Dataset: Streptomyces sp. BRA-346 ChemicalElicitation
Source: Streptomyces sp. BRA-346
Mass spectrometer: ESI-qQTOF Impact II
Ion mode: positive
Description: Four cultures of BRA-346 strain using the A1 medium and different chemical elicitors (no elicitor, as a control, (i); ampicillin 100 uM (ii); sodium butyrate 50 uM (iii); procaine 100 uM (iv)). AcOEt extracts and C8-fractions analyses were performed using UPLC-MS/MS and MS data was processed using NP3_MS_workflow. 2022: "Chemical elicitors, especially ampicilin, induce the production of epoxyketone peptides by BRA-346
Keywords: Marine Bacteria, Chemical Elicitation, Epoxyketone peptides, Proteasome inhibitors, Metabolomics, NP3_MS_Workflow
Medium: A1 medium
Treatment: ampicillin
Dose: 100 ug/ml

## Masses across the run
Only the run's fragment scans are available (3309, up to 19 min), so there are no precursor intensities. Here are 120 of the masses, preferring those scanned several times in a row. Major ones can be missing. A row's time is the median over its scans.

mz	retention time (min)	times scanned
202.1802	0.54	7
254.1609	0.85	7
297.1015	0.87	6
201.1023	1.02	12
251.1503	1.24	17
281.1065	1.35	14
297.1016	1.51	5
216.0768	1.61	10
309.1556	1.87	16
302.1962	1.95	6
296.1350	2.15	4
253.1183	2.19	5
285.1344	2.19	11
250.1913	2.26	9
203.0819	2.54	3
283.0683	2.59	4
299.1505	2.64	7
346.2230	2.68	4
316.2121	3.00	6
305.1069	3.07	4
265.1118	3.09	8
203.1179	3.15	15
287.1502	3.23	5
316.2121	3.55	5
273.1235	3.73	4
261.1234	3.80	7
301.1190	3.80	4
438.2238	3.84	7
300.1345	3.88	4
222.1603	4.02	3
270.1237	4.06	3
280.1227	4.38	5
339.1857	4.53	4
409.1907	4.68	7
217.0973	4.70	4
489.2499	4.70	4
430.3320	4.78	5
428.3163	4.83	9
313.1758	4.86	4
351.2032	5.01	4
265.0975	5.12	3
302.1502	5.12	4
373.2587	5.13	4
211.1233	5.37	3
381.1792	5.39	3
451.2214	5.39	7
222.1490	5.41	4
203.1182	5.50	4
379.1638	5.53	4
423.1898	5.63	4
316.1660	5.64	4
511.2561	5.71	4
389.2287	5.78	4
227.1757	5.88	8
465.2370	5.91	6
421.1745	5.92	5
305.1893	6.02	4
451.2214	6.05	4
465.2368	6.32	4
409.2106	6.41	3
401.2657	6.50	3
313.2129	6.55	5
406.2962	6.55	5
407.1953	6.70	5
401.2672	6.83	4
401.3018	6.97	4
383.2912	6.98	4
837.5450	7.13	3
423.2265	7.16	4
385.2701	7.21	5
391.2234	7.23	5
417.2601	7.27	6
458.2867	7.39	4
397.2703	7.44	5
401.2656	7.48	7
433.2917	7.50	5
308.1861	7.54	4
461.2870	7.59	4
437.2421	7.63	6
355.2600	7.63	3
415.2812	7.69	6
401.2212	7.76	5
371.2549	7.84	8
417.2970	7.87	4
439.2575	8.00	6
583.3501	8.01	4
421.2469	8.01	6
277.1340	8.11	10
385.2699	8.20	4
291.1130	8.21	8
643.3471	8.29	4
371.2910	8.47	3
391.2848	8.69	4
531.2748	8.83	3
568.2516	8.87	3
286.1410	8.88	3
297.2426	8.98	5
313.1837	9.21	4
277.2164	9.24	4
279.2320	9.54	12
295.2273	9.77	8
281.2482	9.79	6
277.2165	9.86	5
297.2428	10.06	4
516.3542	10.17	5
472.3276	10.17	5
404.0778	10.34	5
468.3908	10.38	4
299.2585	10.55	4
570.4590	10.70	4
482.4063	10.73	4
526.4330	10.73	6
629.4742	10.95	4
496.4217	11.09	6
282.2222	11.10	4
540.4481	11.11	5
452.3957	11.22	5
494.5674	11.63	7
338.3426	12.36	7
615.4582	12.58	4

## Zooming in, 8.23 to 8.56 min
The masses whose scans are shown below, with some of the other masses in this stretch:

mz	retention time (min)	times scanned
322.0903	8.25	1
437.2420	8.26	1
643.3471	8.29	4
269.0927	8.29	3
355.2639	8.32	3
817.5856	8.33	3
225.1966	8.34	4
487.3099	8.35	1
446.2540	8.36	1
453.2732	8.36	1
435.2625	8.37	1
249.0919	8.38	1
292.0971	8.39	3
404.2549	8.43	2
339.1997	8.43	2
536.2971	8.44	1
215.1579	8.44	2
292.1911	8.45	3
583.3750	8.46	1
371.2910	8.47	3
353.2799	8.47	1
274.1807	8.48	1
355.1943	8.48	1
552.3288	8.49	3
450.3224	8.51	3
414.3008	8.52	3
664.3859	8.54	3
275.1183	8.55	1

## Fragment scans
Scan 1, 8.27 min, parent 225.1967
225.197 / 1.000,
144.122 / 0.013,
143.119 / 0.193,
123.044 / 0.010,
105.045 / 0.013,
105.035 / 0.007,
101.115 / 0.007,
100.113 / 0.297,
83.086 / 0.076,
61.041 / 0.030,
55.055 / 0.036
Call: Dicyclohexylurea, O=C(NC1CCCCC1)NC1CCCCC1; C13H24N2O, [M+H]+. No standard was run. Estimated probability 0.97. Likely class: Organic carbonic acids and derivatives.
Peaks: 55.055: C4H7+; 83.086: C6H11+ from *C1CCCCC1; 100.113: C6H14N+ from *NC1CCCCC1; 143.119: C7H15N2O+ from *NC(=O)NC1CCCCC1; 225.197: precursor
Candidates for C13H24N2O [M+H]+, with the chance of each: 0.97 Dicyclohexylurea, O=C(NC1CCCCC1)NC1CCCCC1; 0.03 something else

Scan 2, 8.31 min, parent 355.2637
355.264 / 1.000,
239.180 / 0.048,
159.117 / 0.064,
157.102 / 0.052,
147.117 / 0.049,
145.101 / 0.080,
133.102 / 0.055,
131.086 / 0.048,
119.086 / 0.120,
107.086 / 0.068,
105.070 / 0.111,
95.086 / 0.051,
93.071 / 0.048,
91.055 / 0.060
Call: Composition C24H35O2+; not identified further. Estimated probability 1.00. Likely class: Steroids and steroid derivatives.
Peaks: 91.055: C7H7+; 93.071: C7H9+; 95.086: C7H11+; 105.070: C8H9+; 107.086: C8H11+; 119.086: C9H11+; 131.086: C10H11+; 133.102: C10H13+; 145.101: C11H13+; 147.117: C11H15+; 157.102: C12H13+; 159.117: C12H15+; 239.180: C18H23+; 355.264: precursor

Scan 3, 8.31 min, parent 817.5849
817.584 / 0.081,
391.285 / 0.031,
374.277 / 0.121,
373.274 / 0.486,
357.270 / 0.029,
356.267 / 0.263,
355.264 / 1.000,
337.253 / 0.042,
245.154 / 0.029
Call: Composition C48H81O10+; not identified further. Estimated probability 1.00. Likely class: Steroids and steroid derivatives.
Peaks: 337.253: C24H33O+; 355.264: C24H35O2+; 373.274: C24H37O3+; 817.584: precursor

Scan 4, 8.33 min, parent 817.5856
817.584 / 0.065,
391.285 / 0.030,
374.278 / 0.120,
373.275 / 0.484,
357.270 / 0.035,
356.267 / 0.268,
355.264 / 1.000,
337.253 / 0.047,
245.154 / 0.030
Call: Composition C48H81O10+; not identified further. Estimated probability 1.00. Likely class: Steroids and steroid derivatives.
Peaks: 337.253: C24H33O+; 355.264: C24H35O2+; 373.275: C24H37O3+; 817.584: precursor

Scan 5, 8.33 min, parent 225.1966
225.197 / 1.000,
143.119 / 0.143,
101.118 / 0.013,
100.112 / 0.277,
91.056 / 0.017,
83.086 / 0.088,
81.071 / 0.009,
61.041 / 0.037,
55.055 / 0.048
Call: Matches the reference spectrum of Dicyclohexylurea. Formula C13H24N2O, ion [M+H]+, structure O=C(NC1CCCCC1)NC1CCCCC1. Belongs to Organic acids and derivatives / Organic carbonic acids and derivatives.
Peaks: 55.055: C4H7+; 83.086: C6H11+ from *C1CCCCC1; 100.112: C6H14N+ from *NC1CCCCC1; 143.119: C7H15N2O+ from *NC(=O)NC1CCCCC1; 225.197: precursor

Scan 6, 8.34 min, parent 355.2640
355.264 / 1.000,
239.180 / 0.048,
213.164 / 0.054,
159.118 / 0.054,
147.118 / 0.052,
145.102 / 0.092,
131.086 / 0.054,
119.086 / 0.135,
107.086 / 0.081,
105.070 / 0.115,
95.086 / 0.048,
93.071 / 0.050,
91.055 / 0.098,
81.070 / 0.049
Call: Composition C24H35O2+; not identified further. Estimated probability 1.00. Likely class: Steroids and steroid derivatives.
Peaks: 81.070: C6H9+; 91.055: C7H7+; 93.071: C7H9+; 95.086: C7H11+; 105.070: C8H9+; 107.086: C8H11+; 119.086: C9H11+; 131.086: C10H11+; 145.102: C11H13+; 147.118: C11H15+; 159.118: C12H15+; 213.164: C16H21+; 239.180: C18H23+; 355.264: precursor

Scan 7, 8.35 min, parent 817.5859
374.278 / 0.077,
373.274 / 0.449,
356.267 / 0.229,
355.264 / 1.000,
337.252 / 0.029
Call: Composition C48H81O10+; not identified further. Estimated probability 1.00. Likely class: Steroids and steroid derivatives.
Peaks: 355.264: C24H35O2+; 373.274: C24H37O3+

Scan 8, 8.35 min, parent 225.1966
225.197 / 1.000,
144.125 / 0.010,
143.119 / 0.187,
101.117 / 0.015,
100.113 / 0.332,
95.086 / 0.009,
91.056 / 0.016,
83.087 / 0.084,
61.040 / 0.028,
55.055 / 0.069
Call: Dicyclohexylurea, O=C(NC1CCCCC1)NC1CCCCC1; C13H24N2O, [M+H]+. No standard was run. Estimated probability 0.98. Likely class: Organic carbonic acids and derivatives.
Peaks: 55.055: C4H7+; 83.087: C6H11+ from *C1CCCCC1; 100.113: C6H14N+ from *NC1CCCCC1; 143.119: C7H15N2O+ from *NC(=O)NC1CCCCC1; 225.197: precursor
Candidates for C13H24N2O [M+H]+, with the chance of each: 0.98 Dicyclohexylurea, O=C(NC1CCCCC1)NC1CCCCC1; 0.02 something else

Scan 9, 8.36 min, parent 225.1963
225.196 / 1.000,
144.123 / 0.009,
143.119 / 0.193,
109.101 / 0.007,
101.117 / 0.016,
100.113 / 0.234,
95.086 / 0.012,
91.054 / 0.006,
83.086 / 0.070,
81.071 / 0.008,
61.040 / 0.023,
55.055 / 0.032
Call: Dicyclohexylurea, O=C(NC1CCCCC1)NC1CCCCC1; C13H24N2O, [M+H]+. No standard was run. Estimated probability 0.97. Likely class: Organic carbonic acids and derivatives.
Peaks: 55.055: C4H7+; 83.086: C6H11+ from *C1CCCCC1; 95.086: C7H11+; 100.113: C6H14N+ from *NC1CCCCC1; 143.119: C7H15N2O+ from *NC(=O)NC1CCCCC1; 225.196: precursor
Candidates for C13H24N2O [M+H]+, with the chance of each: 0.97 Dicyclohexylurea, O=C(NC1CCCCC1)NC1CCCCC1; 0.03 something else

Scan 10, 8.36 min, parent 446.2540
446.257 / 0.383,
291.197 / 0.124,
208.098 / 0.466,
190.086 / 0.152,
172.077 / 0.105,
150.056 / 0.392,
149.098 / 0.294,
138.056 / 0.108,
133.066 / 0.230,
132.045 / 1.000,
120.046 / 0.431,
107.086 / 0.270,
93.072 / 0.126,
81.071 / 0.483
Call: Best ion formula, uncertain: C25H36NO6+. Estimated probability 0.80.
Peaks: 81.071: C6H9+; 107.086: C8H11+; 132.045: C8H6NO+; 133.066: C9H9O+; 138.056: C7H8NO2+; 149.098: C10H13O+; 150.056: C8H8NO2+; 172.077: C11H10NO+; 190.086: C11H12NO2+; 208.098: C11H14NO3+; 291.197: C18H27O3+; 446.257: precursor

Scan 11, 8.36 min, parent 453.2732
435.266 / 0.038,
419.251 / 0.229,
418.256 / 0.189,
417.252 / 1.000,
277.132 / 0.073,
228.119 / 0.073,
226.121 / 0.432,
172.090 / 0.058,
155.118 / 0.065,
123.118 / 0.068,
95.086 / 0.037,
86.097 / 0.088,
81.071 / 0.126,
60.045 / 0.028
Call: Precursor loses 2 H2O to 417.252. Small ions: 123.118 C9H15+, 86.097 C5H12N+, 81.071 C6H9+. No confident formula. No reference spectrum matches.

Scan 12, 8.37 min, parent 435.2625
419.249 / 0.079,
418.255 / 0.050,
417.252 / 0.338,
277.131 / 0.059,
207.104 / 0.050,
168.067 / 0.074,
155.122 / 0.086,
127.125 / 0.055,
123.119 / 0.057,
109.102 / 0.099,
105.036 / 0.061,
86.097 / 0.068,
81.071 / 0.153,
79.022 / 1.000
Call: Precursor loses H2O to 417.252. Small ions: 109.102 C8H13+, 86.097 C5H12N+, 81.071 C6H9+. No confident formula. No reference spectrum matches.

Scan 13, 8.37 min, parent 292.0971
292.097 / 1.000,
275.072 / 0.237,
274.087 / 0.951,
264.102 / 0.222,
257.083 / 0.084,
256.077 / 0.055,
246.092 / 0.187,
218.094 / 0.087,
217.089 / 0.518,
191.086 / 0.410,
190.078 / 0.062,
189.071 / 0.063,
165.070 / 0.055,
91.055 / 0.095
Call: Ion C18H14NO3+, likely [M+H]+ of C18H13NO3; structure open. Estimated probability 0.97.
Peaks: 91.055: C7H7+; 165.070: C13H9+; 189.071: C15H9+; 191.086: C15H11+; 217.089: C16H11N+•; 246.092: C17H12NO+ loss of CH2O2; 256.077: C18H10NO+ loss of 2 H2O; 264.102: C17H14NO2+ loss of CO; 274.087: C18H12NO2+ loss of H2O; 275.072: C18H11O3+ loss of NH3; 292.097: precursor

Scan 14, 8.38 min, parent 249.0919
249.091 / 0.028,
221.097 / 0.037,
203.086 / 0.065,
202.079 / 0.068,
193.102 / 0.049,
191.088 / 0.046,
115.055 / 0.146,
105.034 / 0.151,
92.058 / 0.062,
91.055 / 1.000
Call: Composition C17H13O2+; not identified further. Estimated probability 1.00.
Peaks: 91.055: C7H7+; 105.034: C7H5O+; 115.055: C9H7+; 193.102: C15H13+ loss of C2O2; 203.086: C16H11+ loss of CH2O2; 249.091: precursor
Candidates, with the chance of each: 0.10 5-benzylidene-4-phenylfuran-2-one, O=C1C=C(c2ccccc2)C(=Cc2ccccc2)O1 as [M+H]+; 0.09 5-phenyl-3-(phenylmethylene)furan-2(3H)-one, O=C1OC(c2ccccc2)=CC1=Cc1ccccc1 as [M+H]+; 0.05 5-benzylidene-3-phenylfuran-2-one, O=C1OC(=Cc2ccccc2)C=C1c1ccccc1 as [M+H]+; 0.03 microperfuranone, O=C1OC(O)C(Cc2ccccc2)=C1c1ccccc1 as [M+H-H2O]+; 0.73 something else

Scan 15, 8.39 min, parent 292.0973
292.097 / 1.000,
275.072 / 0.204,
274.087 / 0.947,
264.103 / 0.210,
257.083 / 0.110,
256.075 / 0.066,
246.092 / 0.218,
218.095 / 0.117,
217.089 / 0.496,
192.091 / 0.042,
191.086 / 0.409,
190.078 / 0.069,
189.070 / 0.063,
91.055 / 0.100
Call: Ion C18H14NO3+, likely [M+H]+ of C18H13NO3; structure open. Estimated probability 0.97.
Peaks: 91.055: C7H7+; 191.086: C15H11+; 217.089: C16H11N+•; 246.092: C17H12NO+ loss of CH2O2; 257.083: C18H11NO+•; 264.103: C17H14NO2+ loss of CO; 274.087: C18H12NO2+ loss of H2O; 275.072: C18H11O3+ loss of NH3; 292.097: precursor

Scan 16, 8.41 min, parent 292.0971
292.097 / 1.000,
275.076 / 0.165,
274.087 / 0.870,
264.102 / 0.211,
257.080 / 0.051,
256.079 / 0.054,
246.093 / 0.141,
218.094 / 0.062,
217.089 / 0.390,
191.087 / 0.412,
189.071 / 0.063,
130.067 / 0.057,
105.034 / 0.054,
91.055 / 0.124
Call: Ion C18H14NO3+, likely [M+H]+ of C18H13NO3; structure open. Estimated probability 0.96.
Peaks: 91.055: C7H7+; 105.034: C7H5O+; 189.071: C15H9+; 191.087: C15H11+; 217.089: C16H11N+•; 246.093: C17H12NO+ loss of CH2O2; 264.102: C17H14NO2+ loss of CO; 274.087: C18H12NO2+ loss of H2O; 292.097: precursor

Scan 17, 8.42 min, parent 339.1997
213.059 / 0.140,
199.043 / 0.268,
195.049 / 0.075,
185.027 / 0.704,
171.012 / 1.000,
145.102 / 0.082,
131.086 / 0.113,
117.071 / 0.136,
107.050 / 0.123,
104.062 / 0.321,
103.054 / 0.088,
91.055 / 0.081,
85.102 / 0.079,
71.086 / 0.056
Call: Formula candidates: C19H31O3S+, score 0.82. Under C19H31O3S+: fragment formulas: 213.059 C10H13O3S+, 199.043 C9H11O3S+, 195.049 C10H11O2S+, 185.027 C8H9O3S+, 171.012 C7H7O3S+, 145.102 C11H13+, 131.086 C10H11+, 117.071 C9H9+, 107.050 C7H7O+, 103.054 C8H7+, 91.055 C7H7+, 85.102 C6H13+, 71.086 C5H11+. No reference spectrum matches.

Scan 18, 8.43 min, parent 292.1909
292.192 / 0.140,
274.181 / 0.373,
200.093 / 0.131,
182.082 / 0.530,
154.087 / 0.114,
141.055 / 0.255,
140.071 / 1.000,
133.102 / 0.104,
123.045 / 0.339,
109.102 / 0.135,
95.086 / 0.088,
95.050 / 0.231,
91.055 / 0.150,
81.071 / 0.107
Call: Best ion formula, uncertain: C17H26NO3+. Estimated probability 0.83.
Peaks: 81.071: C6H9+; 91.055: C7H7+; 95.050: C6H7O+; 95.086: C7H11+; 109.102: C8H13+; 123.045: C7H7O2+; 133.102: C10H13+; 140.071: C7H10NO2+; 141.055: C7H9O3+; 154.087: C8H12NO2+; 182.082: C9H12NO3+; 274.181: C17H24NO2+ loss of H2O; 292.192: precursor

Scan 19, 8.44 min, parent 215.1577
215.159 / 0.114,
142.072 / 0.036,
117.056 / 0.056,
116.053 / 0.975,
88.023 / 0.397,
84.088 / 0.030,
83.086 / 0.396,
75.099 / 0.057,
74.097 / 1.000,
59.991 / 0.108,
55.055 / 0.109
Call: Likely 3-cyclohexyl-1,1-diethylthiourea, CCN(CC)C(=S)NC1CCCCC1 (C11H22N2S, [M+H]+). Estimated probability 0.76. Likely class: Thioureas.
Peaks: 55.055: C4H7+; 59.991: CH2NS+; 74.097: C4H12N+ from *N(CC)CC; 83.086: C6H11+ from *C1CCCCC1; 88.023: C3H6NS+; 116.053: C5H10NS+ from *C(=S)N(CC)CC; 215.159: precursor
Candidates for C11H22N2S [M+H]+, with the chance of each: 0.76 3-cyclohexyl-1,1-diethylthiourea, CCN(CC)C(=S)NC1CCCCC1; 0.24 something else

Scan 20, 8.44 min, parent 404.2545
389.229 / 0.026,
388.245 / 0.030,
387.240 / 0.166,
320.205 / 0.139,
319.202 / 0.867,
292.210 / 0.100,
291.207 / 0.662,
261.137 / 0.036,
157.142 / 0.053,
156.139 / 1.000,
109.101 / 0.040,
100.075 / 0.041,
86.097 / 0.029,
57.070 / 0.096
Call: Best ion formula, uncertain: C22H34N3O4+. Estimated probability 0.59.
Peaks: 57.070: C4H9+; 100.075: C5H10NO+; 109.101: C8H13+; 156.139: C9H18NO+; 291.207: C17H27N2O2+; 319.202: C18H27N2O3+ loss of C4H7NO

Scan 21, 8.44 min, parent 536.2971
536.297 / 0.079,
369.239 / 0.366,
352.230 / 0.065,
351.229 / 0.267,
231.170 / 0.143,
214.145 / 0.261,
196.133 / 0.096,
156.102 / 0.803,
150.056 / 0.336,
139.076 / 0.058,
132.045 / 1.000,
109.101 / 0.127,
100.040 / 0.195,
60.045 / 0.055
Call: Small ions: 109.101 C8H13+, 100.040 C4H6NO2+, 60.045 C2H6NO+. Formula candidates: C27H42N3O8+, score 0.33. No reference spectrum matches.

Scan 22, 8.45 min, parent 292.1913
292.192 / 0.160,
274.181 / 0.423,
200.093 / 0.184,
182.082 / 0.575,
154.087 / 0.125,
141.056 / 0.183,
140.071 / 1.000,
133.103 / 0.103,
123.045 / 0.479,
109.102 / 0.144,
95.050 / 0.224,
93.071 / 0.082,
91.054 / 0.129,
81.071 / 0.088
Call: Best ion formula, uncertain: C17H26NO3+. Estimated probability 0.83.
Peaks: 81.071: C6H9+; 91.054: C7H7+; 93.071: C7H9+; 95.050: C6H7O+; 109.102: C8H13+; 123.045: C7H7O2+; 133.103: C10H13+; 140.071: C7H10NO2+; 141.056: C7H9O3+; 154.087: C8H12NO2+; 182.082: C9H12NO3+; 274.181: C17H24NO2+ loss of H2O; 292.192: precursor

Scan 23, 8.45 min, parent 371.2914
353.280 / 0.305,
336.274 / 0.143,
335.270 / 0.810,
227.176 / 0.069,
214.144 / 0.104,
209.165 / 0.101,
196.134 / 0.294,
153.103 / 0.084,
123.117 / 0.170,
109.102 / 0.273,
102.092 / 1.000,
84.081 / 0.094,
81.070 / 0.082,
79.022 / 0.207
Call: Ion C20H39N2O4+, likely [M+H]+ of C20H38N2O4; structure open. Estimated probability 0.88. Likely class: Carboxylic acids and derivatives.
Peaks: 81.070: C6H9+; 84.081: C5H10N+; 102.092: C5H12NO+; 109.102: C8H13+; 123.117: C9H15+; 153.103: C8H13N2O+; 196.134: C11H18NO2+; 209.165: C12H21N2O+; 214.144: C11H20NO3+; 227.176: C12H23N2O2+; 335.270: C20H35N2O2+ loss of 2 H2O; 353.280: C20H37N2O3+ loss of H2O

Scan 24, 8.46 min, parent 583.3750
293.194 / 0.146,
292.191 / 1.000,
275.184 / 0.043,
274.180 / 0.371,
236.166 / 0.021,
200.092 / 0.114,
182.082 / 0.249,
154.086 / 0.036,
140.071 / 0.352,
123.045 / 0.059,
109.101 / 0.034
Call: Best ion formula, uncertain: C34H51N2O6+. Estimated probability 0.56.
Peaks: 123.045: C7H7O2+; 140.071: C7H10NO2+; 182.082: C9H12NO3+; 200.092: C9H14NO4+; 274.180: C17H24NO2+; 292.191: C17H26NO3+

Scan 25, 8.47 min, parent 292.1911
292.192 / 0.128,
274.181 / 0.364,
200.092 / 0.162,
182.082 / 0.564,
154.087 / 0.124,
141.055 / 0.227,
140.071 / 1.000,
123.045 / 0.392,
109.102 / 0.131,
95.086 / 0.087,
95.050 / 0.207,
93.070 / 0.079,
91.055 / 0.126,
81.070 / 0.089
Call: Best ion formula, uncertain: C17H26NO3+. Estimated probability 0.83.
Peaks: 81.070: C6H9+; 91.055: C7H7+; 93.070: C7H9+; 95.050: C6H7O+; 95.086: C7H11+; 109.102: C8H13+; 123.045: C7H7O2+; 140.071: C7H10NO2+; 141.055: C7H9O3+; 154.087: C8H12NO2+; 182.082: C9H12NO3+; 274.181: C17H24NO2+ loss of H2O; 292.192: precursor

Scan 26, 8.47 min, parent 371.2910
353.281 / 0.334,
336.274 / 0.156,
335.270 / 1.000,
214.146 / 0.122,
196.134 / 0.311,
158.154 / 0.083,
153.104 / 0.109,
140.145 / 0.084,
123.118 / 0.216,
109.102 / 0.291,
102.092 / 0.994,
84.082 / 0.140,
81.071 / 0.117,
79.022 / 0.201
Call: Ion C20H39N2O4+, likely [M+H]+ of C20H38N2O4; structure open. Estimated probability 0.88. Likely class: Carboxylic acids and derivatives.
Peaks: 81.071: C6H9+; 84.082: C5H10N+; 102.092: C5H12NO+; 109.102: C8H13+; 123.118: C9H15+; 140.145: C9H18N+; 158.154: C9H20NO+; 196.134: C11H18NO2+; 214.146: C11H20NO3+; 335.270: C20H35N2O2+ loss of 2 H2O; 353.281: C20H37N2O3+ loss of H2O

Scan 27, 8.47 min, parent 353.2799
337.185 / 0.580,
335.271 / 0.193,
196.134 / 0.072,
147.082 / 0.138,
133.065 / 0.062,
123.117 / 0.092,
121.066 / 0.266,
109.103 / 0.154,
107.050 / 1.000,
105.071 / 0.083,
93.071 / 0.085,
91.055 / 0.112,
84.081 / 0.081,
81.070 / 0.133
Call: Appears at about the same time as scan 23, and the two masses fit one molecule, C20H38N2O4, as [M+H]+ there and [M+H-H2O]+ here. The ion is then C20H37N2O3+.
Peaks: 81.070: C6H9+; 84.081: C5H10N+; 91.055: C7H7+; 93.071: C7H9+; 105.071: C8H9+; 107.050: C7H7O+; 121.066: C8H9O+; 123.117: C9H15+; 133.065: C9H9O+; 147.082: C10H11O+; 196.134: C11H18NO2+; 335.271: C20H35N2O2+ loss of H2O

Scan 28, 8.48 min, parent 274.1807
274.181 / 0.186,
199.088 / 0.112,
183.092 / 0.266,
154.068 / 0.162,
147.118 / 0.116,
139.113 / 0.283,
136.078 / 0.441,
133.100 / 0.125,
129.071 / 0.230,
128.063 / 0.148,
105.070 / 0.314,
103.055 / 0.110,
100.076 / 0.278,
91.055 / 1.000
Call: Composition C17H24NO2+; not identified further. Estimated probability 0.96.
Peaks: 91.055: C7H7+; 100.076: C5H10NO+; 103.055: C8H7+; 105.070: C8H9+; 128.063: C10H8+•; 129.071: C10H9+; 139.113: C9H15O+; 147.118: C11H15+; 274.181: precursor

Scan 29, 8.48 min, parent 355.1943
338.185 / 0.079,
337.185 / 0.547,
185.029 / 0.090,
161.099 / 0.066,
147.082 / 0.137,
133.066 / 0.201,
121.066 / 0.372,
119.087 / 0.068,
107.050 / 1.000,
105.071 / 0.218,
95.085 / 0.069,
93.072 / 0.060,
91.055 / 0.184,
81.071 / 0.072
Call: Best ion formula, uncertain: C19H31O4S+. Estimated probability 0.63.
Peaks: 81.071: C6H9+; 91.055: C7H7+; 95.085: C7H11+; 105.071: C8H9+; 107.050: C7H7O+; 121.066: C8H9O+; 133.066: C9H9O+; 147.082: C10H11O+; 337.185: C19H29O3S+ loss of H2O

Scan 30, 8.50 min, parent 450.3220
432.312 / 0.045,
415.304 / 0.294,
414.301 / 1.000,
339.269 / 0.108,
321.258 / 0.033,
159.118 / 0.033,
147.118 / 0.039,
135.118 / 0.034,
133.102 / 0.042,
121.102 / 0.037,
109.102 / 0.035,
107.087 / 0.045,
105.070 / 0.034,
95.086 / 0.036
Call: Glycoursodeoxycholic acid, CC(CCC(=O)NCC(=O)O)C1CCC2C3C(O)CC4CC(O)CCC4(C)C3CCC12C or a close isomer (C26H43NO5, [M+H]+). Estimated probability 0.97. Likely class: Steroids and steroid derivatives.
Peaks: 107.087: C8H11+; 133.102: C10H13+; 339.269: C24H35O+; 414.301: C26H40NO3+ loss of 2 H2O; 432.312: C26H42NO4+ loss of H2O

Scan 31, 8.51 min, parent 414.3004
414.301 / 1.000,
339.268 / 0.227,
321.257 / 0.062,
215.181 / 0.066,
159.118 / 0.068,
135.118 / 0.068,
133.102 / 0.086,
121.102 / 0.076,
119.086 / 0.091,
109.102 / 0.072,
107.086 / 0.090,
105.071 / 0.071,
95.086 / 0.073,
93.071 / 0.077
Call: Comes out with scan 30, and together they fit one molecule, C26H43NO5, as [M+H]+ there and [M+H-2H2O]+ here. That would make the ion C26H40NO3+.
Peaks: 93.071: C7H9+; 95.086: C7H11+; 105.071: C8H9+; 107.086: C8H11+; 109.102: C8H13+; 119.086: C9H11+; 121.102: C9H13+; 133.102: C10H13+; 135.118: C10H15+; 159.118: C12H15+; 215.181: C16H23+; 339.268: C24H35O+ loss of C2H5NO2; 414.301: precursor

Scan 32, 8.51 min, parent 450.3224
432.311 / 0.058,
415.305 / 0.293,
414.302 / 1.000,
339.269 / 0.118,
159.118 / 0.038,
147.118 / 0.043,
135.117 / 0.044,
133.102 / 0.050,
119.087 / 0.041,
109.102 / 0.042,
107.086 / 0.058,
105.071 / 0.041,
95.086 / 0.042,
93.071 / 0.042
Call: Glycoursodeoxycholic acid, CC(CCC(=O)NCC(=O)O)C1CCC2C3C(O)CC4CC(O)CCC4(C)C3CCC12C or a close isomer (C26H43NO5, [M+H]+). Estimated probability 0.96. Likely class: Steroids and steroid derivatives.
Peaks: 93.071: C7H9+; 95.086: C7H11+; 105.071: C8H9+; 107.086: C8H11+; 109.102: C8H13+; 119.087: C9H11+; 133.102: C10H13+; 135.117: C10H15+; 147.118: C11H15+; 339.269: C24H35O+; 414.302: C26H40NO3+ loss of 2 H2O; 432.311: C26H42NO4+ loss of H2O

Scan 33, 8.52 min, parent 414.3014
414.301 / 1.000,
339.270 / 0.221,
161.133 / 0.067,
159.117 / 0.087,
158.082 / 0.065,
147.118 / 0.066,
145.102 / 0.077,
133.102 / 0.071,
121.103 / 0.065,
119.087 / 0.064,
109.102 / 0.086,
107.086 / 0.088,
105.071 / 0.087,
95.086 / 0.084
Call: Comes out with scan 30, and the two masses fit one molecule, C26H43NO5, as [M+H]+ there and [M+H-2H2O]+ here. So this ion is probably C26H40NO3+.
Peaks: 95.086: C7H11+; 105.071: C8H9+; 107.086: C8H11+; 109.102: C8H13+; 133.102: C10H13+; 145.102: C11H13+; 147.118: C11H15+; 158.082: C7H12NO3+; 159.117: C12H15+; 161.133: C12H17+; 339.270: C24H35O+ loss of C2H5NO2; 414.301: precursor

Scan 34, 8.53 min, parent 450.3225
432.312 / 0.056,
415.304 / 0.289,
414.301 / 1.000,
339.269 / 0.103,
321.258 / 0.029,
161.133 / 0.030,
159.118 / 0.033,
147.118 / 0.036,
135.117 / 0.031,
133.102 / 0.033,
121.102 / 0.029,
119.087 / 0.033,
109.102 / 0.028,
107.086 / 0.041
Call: Glycoursodeoxycholic acid, CC(CCC(=O)NCC(=O)O)C1CCC2C3C(O)CC4CC(O)CCC4(C)C3CCC12C or a close isomer (C26H43NO5, [M+H]+). Estimated probability 0.97. Likely class: Steroids and steroid derivatives.
Peaks: 107.086: C8H11+; 339.269: C24H35O+; 414.301: C26H40NO3+ loss of 2 H2O; 432.312: C26H42NO4+ loss of H2O

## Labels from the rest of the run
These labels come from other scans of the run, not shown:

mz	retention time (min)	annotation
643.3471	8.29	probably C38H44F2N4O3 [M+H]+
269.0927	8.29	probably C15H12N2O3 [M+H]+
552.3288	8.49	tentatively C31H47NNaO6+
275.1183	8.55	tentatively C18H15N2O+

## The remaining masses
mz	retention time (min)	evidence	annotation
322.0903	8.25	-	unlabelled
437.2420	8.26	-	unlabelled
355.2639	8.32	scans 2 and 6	C24H35O2+
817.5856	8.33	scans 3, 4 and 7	C48H81O10+
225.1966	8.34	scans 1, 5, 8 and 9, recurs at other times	Dicyclohexylurea, C13H24N2O [M+H]+, usually a lab contaminant (perhaps background, or a peak's tail)
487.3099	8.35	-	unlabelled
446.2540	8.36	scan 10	tentatively C25H36NO6+
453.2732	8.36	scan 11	unlabelled
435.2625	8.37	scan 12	unlabelled
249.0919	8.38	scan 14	C17H13O2+
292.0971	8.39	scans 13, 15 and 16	probably C18H13NO3 [M+H]+
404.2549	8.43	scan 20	tentatively C22H34N3O4+
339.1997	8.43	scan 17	unlabelled
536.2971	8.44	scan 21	unlabelled
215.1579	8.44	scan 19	likely 3-cyclohexyl-1,1-diethylthiourea, C11H22N2S [M+H]+, usually a lab contaminant
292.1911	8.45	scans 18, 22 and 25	tentatively C17H26NO3+
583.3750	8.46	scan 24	tentatively C34H51N2O6+
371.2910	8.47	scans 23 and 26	probably C20H38N2O4 [M+H]+
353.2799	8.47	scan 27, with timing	probably [M+H-H2O]+ of the molecule that gives 371.2910 (C20H38N2O4)
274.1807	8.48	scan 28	C17H24NO2+
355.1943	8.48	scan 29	tentatively C19H31O4S+
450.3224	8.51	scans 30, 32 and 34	Glycoursodeoxycholic acid or an isomer, C26H43NO5 [M+H]+
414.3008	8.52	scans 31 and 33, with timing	probably [M+H-2H2O]+ of the molecule that gives 450.3224 (Glycoursodeoxycholic acid or an isomer)
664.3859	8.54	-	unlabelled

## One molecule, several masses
- At 8.47 min, 2 masses probably come from one molecule, C20H38N2O4: 371.2910 [M+H]+ and 353.2799 [M+H-H2O]+.
- At 8.51 min, 2 masses probably come from one molecule, Glycoursodeoxycholic acid or an isomer (C26H43NO5): 450.3224 [M+H]+ and 414.3008 [M+H-2H2O]+.